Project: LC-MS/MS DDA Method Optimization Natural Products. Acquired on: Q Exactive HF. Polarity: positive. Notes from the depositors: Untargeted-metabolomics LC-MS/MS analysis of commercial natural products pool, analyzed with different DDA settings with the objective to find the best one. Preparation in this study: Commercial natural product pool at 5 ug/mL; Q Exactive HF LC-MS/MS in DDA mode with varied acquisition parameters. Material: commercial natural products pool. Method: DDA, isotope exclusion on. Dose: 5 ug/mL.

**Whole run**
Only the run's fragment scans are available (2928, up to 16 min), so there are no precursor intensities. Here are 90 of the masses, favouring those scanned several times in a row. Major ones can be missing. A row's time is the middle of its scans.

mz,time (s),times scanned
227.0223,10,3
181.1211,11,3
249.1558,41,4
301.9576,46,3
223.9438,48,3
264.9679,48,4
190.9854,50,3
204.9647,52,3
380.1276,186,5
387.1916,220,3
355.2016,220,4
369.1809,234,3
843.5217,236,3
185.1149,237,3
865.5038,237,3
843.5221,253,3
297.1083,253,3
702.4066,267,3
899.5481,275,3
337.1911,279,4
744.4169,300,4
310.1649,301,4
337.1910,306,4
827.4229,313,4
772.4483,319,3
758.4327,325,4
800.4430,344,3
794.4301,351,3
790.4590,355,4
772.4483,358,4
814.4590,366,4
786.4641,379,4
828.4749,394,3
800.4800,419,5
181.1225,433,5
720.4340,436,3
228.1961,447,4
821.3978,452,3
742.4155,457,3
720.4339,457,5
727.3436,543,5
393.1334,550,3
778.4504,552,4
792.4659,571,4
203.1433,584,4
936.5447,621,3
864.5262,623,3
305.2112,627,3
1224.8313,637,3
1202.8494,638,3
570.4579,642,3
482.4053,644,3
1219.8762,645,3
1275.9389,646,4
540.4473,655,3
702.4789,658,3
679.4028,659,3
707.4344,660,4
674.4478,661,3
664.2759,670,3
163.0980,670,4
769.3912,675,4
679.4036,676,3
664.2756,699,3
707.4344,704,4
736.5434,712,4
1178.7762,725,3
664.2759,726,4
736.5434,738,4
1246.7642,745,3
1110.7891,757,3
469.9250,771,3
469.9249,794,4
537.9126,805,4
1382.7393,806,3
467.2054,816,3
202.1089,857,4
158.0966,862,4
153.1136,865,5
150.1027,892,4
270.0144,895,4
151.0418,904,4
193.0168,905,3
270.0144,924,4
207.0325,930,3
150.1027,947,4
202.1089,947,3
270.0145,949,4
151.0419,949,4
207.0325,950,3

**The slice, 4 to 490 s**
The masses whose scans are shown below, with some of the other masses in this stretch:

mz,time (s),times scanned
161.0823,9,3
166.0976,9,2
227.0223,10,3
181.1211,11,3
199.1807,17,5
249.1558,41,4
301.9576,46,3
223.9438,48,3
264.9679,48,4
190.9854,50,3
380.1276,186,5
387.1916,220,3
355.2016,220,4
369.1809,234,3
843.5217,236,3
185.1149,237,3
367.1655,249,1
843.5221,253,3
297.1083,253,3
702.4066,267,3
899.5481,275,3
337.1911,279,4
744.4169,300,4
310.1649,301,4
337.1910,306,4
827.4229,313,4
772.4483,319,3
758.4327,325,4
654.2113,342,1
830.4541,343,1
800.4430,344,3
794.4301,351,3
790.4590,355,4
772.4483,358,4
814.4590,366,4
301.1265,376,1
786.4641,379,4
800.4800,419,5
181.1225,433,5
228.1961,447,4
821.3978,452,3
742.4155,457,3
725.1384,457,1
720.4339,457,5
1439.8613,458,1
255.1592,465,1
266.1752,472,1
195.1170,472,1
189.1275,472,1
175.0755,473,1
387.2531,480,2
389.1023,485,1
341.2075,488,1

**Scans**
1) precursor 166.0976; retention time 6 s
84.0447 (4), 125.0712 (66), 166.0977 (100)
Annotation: Ion formula C8H12N3O+; adduct and structure open. Estimated probability 0.99.
Peak formulas, by exact mass:
- 166.0977 C8H12N3O+ precursor
- 125.0712 C6H9N2O+ (C2H3N lost)
- 84.0447 C4H6NO+ (C4H6N2 lost)

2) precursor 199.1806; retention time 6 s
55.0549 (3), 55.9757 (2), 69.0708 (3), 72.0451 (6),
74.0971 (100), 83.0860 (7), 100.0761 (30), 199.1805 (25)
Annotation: Likely formula C11H22N2O ([M+H]+, ion C11H23N2O+). Estimated probability 0.96. Likely class: Organic carbonic acids and derivatives.
Candidates for C11H22N2O [M+H]+, with the chance of each:
- 3-cyclohexyl-1,1-diethylurea, CCN(CC)C(=O)NC1CCCCC1, p=20%
- not listed, p=80%
Peak formulas, by exact mass:
- 199.1805 C11H23N2O+ precursor
- 100.0761 C5H10NO+ (C6H13N lost)
- 83.0860 C6H11+ (C5H12N2O lost)
- 74.0971 C4H12N+ (C7H11NO lost)
- 72.0451 C3H6NO+ (C8H17N lost)

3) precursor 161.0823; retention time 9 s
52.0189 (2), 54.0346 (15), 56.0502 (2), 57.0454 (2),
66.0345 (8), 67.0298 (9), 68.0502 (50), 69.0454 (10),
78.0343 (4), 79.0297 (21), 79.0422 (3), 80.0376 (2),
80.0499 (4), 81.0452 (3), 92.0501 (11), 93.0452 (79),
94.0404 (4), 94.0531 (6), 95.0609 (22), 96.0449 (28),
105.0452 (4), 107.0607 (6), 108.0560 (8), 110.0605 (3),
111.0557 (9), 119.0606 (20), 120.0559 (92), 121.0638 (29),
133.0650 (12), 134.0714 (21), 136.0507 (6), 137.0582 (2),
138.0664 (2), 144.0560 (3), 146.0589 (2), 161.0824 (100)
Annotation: Ion formula C8H9N4+; adduct and structure open. Estimated probability 1.00.
Peak formulas, by exact mass:
- 161.0824 C8H9N4+ precursor
- 134.0714 C7H8N3+ (HCN lost)
- 121.0638 C6H7N3+•
- 120.0559 C6H6N3+ (C2H3N lost)
- 119.0606 C7H7N2+ (CH2N2 lost)
- 108.0560 C5H6N3+ (C3H3N lost)
- 107.0607 C6H7N2+ (C2H2N2 lost)
- 105.0452 C6H5N2+ (C2H4N2 lost)
- 95.0609 C5H7N2+ (C3H2N2 lost)
- 94.0404 C4H4N3+ (C4H5N lost)
- 93.0452 C5H5N2+ (C3H4N2 lost)
- 92.0501 C6H6N+ (C2H3N3 lost)
- 80.0499 C5H6N+ (C3H3N3 lost)
- 79.0297 C4H3N2+ (C4H6N2 lost)
- 78.0343 C5H4N+ (C3H5N3 lost)
- 69.0454 C3H5N2+ (C5H4N2 lost)
- 68.0502 C4H6N+ (C4H3N3 lost)
- 67.0298 C3H3N2+ (C5H6N2 lost)
- 66.0345 C4H4N+ (C4H5N3 lost)
- 54.0346 C3H4N+ (C5H5N3 lost)

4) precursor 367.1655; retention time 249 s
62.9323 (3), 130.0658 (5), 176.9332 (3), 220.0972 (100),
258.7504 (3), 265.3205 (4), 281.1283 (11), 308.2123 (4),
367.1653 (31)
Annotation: Likely formula C21H22N2O4 ([M+H]+, ion C21H23N2O4+). Estimated probability 0.78.
Peak formulas, by exact mass:
- 367.1653 C21H23N2O4+ precursor
- 281.1283 C17H17N2O2+ (C4H6O2 lost)
- 220.0972 C12H14NO3+ (C9H9NO lost)
- 130.0658 C9H8N+

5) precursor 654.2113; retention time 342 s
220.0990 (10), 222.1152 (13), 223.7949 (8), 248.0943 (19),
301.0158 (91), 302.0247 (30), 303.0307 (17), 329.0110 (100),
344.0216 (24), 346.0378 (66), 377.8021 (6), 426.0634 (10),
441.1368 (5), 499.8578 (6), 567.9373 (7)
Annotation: Ion formula probably C32H39BrN5O5+. What was isolated is the M+2 isotope of that ion.

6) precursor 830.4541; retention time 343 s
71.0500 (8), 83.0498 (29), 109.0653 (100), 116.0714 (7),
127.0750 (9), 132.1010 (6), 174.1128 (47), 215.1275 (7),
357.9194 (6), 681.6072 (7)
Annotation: Likely formula C41H67NO16 ([M+H]+, ion C41H68NO16+). Estimated probability 0.98. Likely class: Carboxylic acids and derivatives.
Peak formulas, by exact mass:
- 215.1275 C11H19O4+
- 174.1128 C8H16NO3+
- 127.0750 C7H11O2+
- 116.0714 C5H10NO2+
- 109.0653 C7H9O+
- 83.0498 C5H7O+
- 71.0500 C4H7O+

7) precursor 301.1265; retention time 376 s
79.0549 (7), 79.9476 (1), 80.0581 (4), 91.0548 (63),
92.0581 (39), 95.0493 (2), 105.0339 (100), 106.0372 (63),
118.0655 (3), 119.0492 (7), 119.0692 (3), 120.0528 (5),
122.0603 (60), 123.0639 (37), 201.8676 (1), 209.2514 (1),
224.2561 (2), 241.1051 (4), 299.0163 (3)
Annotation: [M+H]+ of C17H17NO4, probably Bz-RS-ISer(3-Ph)-Ome, COC(=O)C(O)C(NC(=O)c1ccccc1)c1ccccc1. Estimated probability 0.70. Likely class: Benzene and substituted derivatives. What was isolated is the M+1 isotope of that ion.

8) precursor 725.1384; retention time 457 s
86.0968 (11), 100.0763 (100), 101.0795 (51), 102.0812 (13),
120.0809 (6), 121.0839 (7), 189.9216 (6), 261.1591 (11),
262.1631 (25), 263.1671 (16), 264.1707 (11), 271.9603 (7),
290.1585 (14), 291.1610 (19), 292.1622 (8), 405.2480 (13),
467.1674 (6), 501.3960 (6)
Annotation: Fragments with one fitting formula: 120.0809 C8H10N+, 100.0763 C5H10NO+, 86.0968 C5H12N+.

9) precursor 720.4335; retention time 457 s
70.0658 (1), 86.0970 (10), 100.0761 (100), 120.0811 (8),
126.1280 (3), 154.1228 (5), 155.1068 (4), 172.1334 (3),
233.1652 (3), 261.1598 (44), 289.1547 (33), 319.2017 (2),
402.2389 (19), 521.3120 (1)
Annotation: Likely Carfilzomib, CC(C)CC(NC(=O)C(CCc1ccccc1)NC(=O)CN1CCOCC1)C(=O)NC(Cc1ccccc1)C(=O)NC(CC(C)C)C(=O)C1(C)CO1 or a close isomer (C40H57N5O7, [M+H]+). Estimated probability 0.80. Likely class: Polypeptides.
Peak formulas, by exact mass:
- 402.2389 C22H32N3O4+
- 289.1547 C16H21N2O3+
- 261.1598 C15H21N2O2+
- 154.1228 C9H16NO+
- 120.0811 C8H10N+
- 100.0761 C5H10NO+
- 86.0970 C5H12N+

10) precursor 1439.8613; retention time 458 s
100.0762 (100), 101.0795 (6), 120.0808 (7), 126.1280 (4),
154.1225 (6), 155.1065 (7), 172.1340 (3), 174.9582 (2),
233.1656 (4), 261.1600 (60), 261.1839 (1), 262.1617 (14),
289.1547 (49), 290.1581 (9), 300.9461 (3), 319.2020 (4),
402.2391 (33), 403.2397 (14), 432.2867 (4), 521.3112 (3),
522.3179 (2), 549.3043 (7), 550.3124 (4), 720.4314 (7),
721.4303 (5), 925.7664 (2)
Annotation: Elutes with scan 9, and the two masses fit one molecule, C40H57N5O7, as [M+H]+ there and [2M+H]+ here. So this ion is probably C80H115N10O14+.
Peak formulas, by exact mass:
- 402.2391 C22H32N3O4+
- 319.2020 C18H27N2O3+
- 289.1547 C16H21N2O3+
- 261.1600 C15H21N2O2+
- 155.1065 C9H15O2+
- 154.1225 C9H16NO+
- 126.1280 C8H16N+
- 120.0808 C8H10N+
- 100.0762 C5H10NO+

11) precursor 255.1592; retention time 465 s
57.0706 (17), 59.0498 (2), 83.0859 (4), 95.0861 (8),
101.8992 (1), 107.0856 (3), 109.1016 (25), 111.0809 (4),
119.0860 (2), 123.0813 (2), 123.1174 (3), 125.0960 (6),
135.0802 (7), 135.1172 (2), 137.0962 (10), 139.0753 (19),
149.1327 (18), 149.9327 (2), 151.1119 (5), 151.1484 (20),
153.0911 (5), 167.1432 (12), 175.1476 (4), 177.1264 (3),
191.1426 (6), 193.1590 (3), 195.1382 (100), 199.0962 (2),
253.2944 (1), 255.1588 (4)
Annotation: Likely formula C14H22O4 ([M+H]+, ion C14H23O4+). Estimated probability 0.91.
Peak formulas, by exact mass:
- 255.1588 C14H23O4+ precursor
- 195.1382 C12H19O2+ (C2H4O2 lost)
- 191.1426 C13H19O+ (CH2O2 + H2O lost)
- 167.1432 C11H19O+ (C3H4O3 lost)
- 153.0911 C9H13O2+ (C5H10O2 lost)
- 151.1484 C11H19+ (C3H4O4 lost)
- 151.1119 C10H15O+ (C4H8O3 lost)
- 149.1327 C11H17+ (C3H6O4 lost)
- 139.0753 C8H11O2+ (C6H12O2 lost)
- 137.0962 C9H13O+ (C5H10O3 lost)
- 135.0802 C9H11O+ (C5H12O3 lost)
- 125.0960 C8H13O+ (C6H10O3 lost)
- 111.0809 C7H11O+ (C7H12O3 lost)
- 109.1016 C8H13+ (C6H10O4 lost)
- 95.0861 C7H11+ (C7H12O4 lost)
- 83.0859 C6H11+ (C8H12O4 lost)
- 57.0706 C4H9+ (C10H14O4 lost)

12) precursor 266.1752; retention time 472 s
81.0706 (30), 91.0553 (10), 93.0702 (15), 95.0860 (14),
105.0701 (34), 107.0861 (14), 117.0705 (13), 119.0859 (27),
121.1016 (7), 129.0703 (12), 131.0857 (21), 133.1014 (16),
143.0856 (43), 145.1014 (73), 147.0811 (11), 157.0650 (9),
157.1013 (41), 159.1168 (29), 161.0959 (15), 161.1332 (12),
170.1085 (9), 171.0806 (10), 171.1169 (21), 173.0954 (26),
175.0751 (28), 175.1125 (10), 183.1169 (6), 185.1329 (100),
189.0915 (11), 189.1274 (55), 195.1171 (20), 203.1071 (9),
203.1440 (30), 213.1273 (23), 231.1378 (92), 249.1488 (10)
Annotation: Likely formula C15H20O3 ([M+NH4]+, ion C15H24NO3+). Estimated probability 0.99. Likely class: Prenol lipids.
Candidates for C15H20O3 [M+NH4]+, with the chance of each:
- parthenolide, C=C1C(=O)OC2C1CCC(C)=CCCC1(C)OC21, p=26%
- C=C1C(=O)OC2CC(C)C(CCC(C)=O)=CCC12, p=4%
- not listed, p=70%
Peak formulas, by exact mass:
- 249.1488 C15H21O3+ (NH3 lost)
- 231.1378 C15H19O2+ (H2O + NH3 lost)
- 213.1273 C15H17O+ (2 H2O + NH3 lost)
- 203.1440 C14H19O+ (CH5NO2 lost)
- 203.1071 C13H15O2+
- 195.1171 C15H15+
- 189.1274 C13H17O+ (C2H7NO2 lost)
- 189.0915 C12H13O2+
- 185.1329 C14H17+
- 183.1169 C14H15+
- 175.1125 C12H15O+ (C3H9NO2 lost)
- 173.0954 C12H13O+
- 171.1169 C13H15+
- 171.0806 C12H11O+
- 161.1332 C12H17+ (C3H7NO3 lost)
- 161.0959 C11H13O+ (C4H11NO2 lost)
- 159.1168 C12H15+ (C3H9NO3 lost)
- 157.1013 C12H13+
- 147.0811 C10H11O+ (C5H13NO2 lost)
- 145.1014 C11H13+ (C4H11NO3 lost)
- 143.0856 C11H11+
- 133.1014 C10H13+ (C5H11NO3 lost)
- 131.0857 C10H11+ (C5H13NO3 lost)
- 129.0703 C10H9+
- 121.1016 C9H13+ (C6H11NO3 lost)
- 119.0859 C9H11+ (C6H13NO3 lost)
- 117.0705 C9H9+ (C6H15NO3 lost)
- 107.0861 C8H11+ (C7H13NO3 lost)
- 105.0701 C8H9+ (C7H15NO3 lost)
- 95.0860 C7H11+ (C8H13NO3 lost)
- 93.0702 C7H9+ (C8H15NO3 lost)
- 91.0553 C7H7+ (C8H17NO3 lost)
- 81.0706 C6H9+ (C9H15NO3 lost)

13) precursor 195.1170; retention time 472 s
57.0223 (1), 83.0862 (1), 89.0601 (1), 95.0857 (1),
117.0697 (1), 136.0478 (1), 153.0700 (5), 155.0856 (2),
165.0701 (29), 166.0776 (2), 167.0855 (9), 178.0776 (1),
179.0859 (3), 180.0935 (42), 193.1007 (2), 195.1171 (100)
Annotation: Ion formula C15H15+; adduct and structure open. Estimated probability 1.00.
Peak formulas, by exact mass:
- 195.1171 C15H15+ precursor
- 180.0935 C14H12+•
- 179.0859 C14H11+ (CH4 lost)
- 167.0855 C13H11+ (C2H4 lost)
- 165.0701 C13H9+ (C2H6 lost)
- 155.0856 C12H11+ (C3H4 lost)
- 153.0700 C12H9+ (C3H6 lost)

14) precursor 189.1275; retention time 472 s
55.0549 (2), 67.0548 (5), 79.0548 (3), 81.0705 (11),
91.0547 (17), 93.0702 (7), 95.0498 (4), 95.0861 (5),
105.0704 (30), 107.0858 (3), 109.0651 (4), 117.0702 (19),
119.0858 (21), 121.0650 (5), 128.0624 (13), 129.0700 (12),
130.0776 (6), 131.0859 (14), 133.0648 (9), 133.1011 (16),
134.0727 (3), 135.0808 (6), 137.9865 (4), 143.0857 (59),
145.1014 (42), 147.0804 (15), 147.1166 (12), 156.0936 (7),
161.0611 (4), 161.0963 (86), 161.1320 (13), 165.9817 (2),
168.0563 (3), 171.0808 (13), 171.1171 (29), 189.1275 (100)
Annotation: Ion formula C13H17O+; adduct and structure open. Estimated probability 1.00.
Peak formulas, by exact mass:
- 189.1275 C13H17O+ precursor
- 171.1171 C13H15+ (H2O lost)
- 161.1320 C12H17+ (CO lost)
- 161.0963 C11H13O+ (C2H4 lost)
- 147.1166 C11H15+ (C2H2O lost)
- 147.0804 C10H11O+ (C3H6 lost)
- 145.1014 C11H13+ (C2H4O lost)
- 143.0857 C11H11+ (C2H6O lost)
- 135.0808 C9H11O+ (C4H6 lost)
- 133.1011 C10H13+ (C3H4O lost)
- 133.0648 C9H9O+ (C4H8 lost)
- 131.0859 C10H11+ (C3H6O lost)
- 129.0700 C10H9+ (C3H8O lost)
- 128.0624 C10H8+•
- 121.0650 C8H9O+ (C5H8 lost)
- 119.0858 C9H11+ (C4H6O lost)
- 117.0702 C9H9+ (C4H8O lost)
- 109.0651 C7H9O+ (C6H8 lost)
- 105.0704 C8H9+ (C5H8O lost)
- 95.0861 C7H11+ (C6H6O lost)
- 95.0498 C6H7O+ (C7H10 lost)
- 93.0702 C7H9+ (C6H8O lost)
- 91.0547 C7H7+ (C6H10O lost)
- 81.0705 C6H9+ (C7H8O lost)
- 67.0548 C5H7+ (C8H10O lost)

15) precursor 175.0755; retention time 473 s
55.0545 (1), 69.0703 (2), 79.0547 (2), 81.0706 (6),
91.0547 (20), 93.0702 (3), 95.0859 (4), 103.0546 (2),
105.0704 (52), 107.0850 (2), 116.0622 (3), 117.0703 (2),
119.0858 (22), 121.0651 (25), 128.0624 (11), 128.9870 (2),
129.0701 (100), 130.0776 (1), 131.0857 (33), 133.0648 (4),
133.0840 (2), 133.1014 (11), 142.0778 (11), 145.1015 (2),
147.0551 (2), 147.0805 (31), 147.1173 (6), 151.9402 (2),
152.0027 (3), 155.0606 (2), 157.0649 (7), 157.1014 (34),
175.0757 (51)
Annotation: Ion formula C11H11O2+; adduct and structure open. Estimated probability 1.00.
Peak formulas, by exact mass:
- 175.0757 C11H11O2+ precursor
- 157.0649 C11H9O+ (H2O lost)
- 147.0805 C10H11O+ (CO lost)
- 131.0857 C10H11+ (CO2 lost)
- 129.0701 C10H9+ (CH2O2 lost)
- 128.0624 C10H8+•
- 121.0651 C8H9O+ (C3H2O lost)
- 119.0858 C9H11+ (C2O2 lost)
- 105.0704 C8H9+ (C3H2O2 lost)
- 91.0547 C7H7+ (C4H4O2 lost)

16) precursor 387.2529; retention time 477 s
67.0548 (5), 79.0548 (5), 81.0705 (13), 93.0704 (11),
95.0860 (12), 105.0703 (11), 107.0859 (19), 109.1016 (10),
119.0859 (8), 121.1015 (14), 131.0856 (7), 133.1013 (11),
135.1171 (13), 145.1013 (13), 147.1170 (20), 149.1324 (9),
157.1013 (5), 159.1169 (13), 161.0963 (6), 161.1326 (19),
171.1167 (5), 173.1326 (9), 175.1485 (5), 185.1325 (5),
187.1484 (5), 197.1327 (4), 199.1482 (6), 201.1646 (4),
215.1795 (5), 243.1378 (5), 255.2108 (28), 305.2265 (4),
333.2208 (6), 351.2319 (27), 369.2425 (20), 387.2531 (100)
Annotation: C24H34O4, seen as [M+H]+. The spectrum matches Bufalin, C12(O)CCC(c3ccc(=O)oc3)C1(C)CCC1C2CCC2CC(O)CCC21C (MSI level 2). Class: Lipids and lipid-like molecules / Steroids and steroid derivatives.
Peak formulas, by exact mass:
- 387.2531 C24H35O4+ precursor
- 369.2425 C24H33O3+ (H2O lost)
- 351.2319 C24H31O2+ (2 H2O lost)
- 333.2208 C24H29O+ (3 H2O lost)
- 305.2265 C23H29+
- 255.2108 C19H27+ (C5H8O4 lost)
- 243.1378 C16H19O2+ (C8H16O2 lost)
- 215.1795 C16H23+ (C8H12O4 lost)
- 201.1646 C15H21+ (C9H14O4 lost)
- 199.1482 C15H19+ (C9H16O4 lost)
- 197.1327 C15H17+ (C9H18O4 lost)
- 187.1484 C14H19+
- 185.1325 C14H17+
- 175.1485 C13H19+
- 173.1326 C13H17+
- 171.1167 C13H15+
- 161.1326 C12H17+
- 161.0963 C11H13O+
- 159.1169 C12H15+
- 157.1013 C12H13+
- 149.1324 C11H17+
- 147.1170 C11H15+
- 145.1013 C11H13+
- 135.1171 C10H15+
- 133.1013 C10H13+
- 131.0856 C10H11+
- 121.1015 C9H13+
- 119.0859 C9H11+
- 109.1016 C8H13+
- 107.0859 C8H11+
- 105.0703 C8H9+
- 95.0860 C7H11+
- 93.0704 C7H9+
- 81.0705 C6H9+
- 79.0548 C6H7+
- 67.0548 C5H7+

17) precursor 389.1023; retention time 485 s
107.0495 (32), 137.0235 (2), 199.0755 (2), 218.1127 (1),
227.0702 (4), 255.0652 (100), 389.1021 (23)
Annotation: Likely formula C23H16O6 ([M+H]+, ion C23H17O6+). Estimated probability 0.99. Likely class: Isoflavonoids.
Peak formulas, by exact mass:
- 389.1021 C23H17O6+ precursor
- 255.0652 C15H11O4+ (C8H6O2 lost)
- 107.0495 C7H7O+

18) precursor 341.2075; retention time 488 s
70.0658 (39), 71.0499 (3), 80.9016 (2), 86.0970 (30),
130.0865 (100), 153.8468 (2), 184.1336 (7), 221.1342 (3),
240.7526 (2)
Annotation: Likely formula C17H28N2O5 ([M+H]+, ion C17H29N2O5+). Estimated probability 0.98. Likely class: Carboxylic acids and derivatives.
Peak formulas, by exact mass:
- 184.1336 C10H18NO2+ (C7H11NO3 lost)
- 130.0865 C6H12NO2+
- 86.0970 C5H12N+
- 70.0658 C4H8N+

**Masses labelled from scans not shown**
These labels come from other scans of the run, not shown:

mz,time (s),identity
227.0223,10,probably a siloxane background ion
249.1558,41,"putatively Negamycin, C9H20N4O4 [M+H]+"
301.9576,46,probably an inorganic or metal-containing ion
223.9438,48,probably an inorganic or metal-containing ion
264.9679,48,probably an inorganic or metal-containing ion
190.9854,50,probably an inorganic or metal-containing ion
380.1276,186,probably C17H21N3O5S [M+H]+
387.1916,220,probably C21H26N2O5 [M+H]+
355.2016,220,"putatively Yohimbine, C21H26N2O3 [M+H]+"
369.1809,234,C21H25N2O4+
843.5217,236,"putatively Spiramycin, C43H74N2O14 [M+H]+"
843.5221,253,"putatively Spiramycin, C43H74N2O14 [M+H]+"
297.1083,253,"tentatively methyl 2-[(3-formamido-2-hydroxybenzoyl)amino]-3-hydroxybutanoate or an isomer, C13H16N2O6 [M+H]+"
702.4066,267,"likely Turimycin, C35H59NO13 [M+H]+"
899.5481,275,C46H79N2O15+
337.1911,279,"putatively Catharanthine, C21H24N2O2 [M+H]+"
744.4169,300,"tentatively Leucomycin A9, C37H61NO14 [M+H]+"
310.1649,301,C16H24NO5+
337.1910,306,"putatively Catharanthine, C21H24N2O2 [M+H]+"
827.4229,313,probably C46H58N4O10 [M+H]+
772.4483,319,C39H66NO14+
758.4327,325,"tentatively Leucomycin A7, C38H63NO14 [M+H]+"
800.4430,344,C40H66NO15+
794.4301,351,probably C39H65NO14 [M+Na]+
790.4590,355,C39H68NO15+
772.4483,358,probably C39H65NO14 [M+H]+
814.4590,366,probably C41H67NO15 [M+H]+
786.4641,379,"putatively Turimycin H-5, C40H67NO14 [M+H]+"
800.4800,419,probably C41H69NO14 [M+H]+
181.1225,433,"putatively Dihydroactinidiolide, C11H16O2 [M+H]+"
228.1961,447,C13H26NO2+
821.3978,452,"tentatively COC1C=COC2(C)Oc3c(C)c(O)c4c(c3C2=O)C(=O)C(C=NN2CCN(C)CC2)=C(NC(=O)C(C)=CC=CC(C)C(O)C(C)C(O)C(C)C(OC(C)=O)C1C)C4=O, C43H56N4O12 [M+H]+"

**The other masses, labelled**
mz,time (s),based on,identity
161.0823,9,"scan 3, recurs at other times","C8H9N4+ (perhaps background, or a peak's tail)"
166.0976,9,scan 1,C8H12N3O+
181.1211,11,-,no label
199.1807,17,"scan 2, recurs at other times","probably C11H22N2O [M+H]+ (perhaps background, or a peak's tail)"
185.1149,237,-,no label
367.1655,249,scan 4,probably C21H22N2O4 [M+H]+
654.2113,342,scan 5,perhaps an isotope peak of C32H39BrN5O5+
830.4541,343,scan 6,probably C41H67NO16 [M+H]+
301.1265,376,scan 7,perhaps an isotope peak of C17H18NO4+
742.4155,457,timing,probably [M+Na]+ of the molecule that gives 720.4339 (likely Carfilzomib or an isomer)
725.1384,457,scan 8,no label
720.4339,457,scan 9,"likely Carfilzomib or an isomer, C40H57N5O7 [M+H]+"
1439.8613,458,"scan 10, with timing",probably [2M+H]+ of the molecule that gives 720.4339 (likely Carfilzomib or an isomer)
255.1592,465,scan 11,probably C14H22O4 [M+H]+
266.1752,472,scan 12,probably C15H20O3 [M+NH4]+
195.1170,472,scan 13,C15H15+
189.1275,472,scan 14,C13H17O+
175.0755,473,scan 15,C11H11O2+
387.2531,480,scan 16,"putatively Bufalin, C24H34O4 [M+H]+"
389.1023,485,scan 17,probably C23H16O6 [M+H]+
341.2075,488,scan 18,probably C17H28N2O5 [M+H]+

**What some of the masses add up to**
- At 457 s, 3 masses probably come from one molecule, likely Carfilzomib or an isomer (C40H57N5O7): 720.4339 [M+H]+, 742.4155 [M+Na]+ and 1439.8613 [2M+H]+.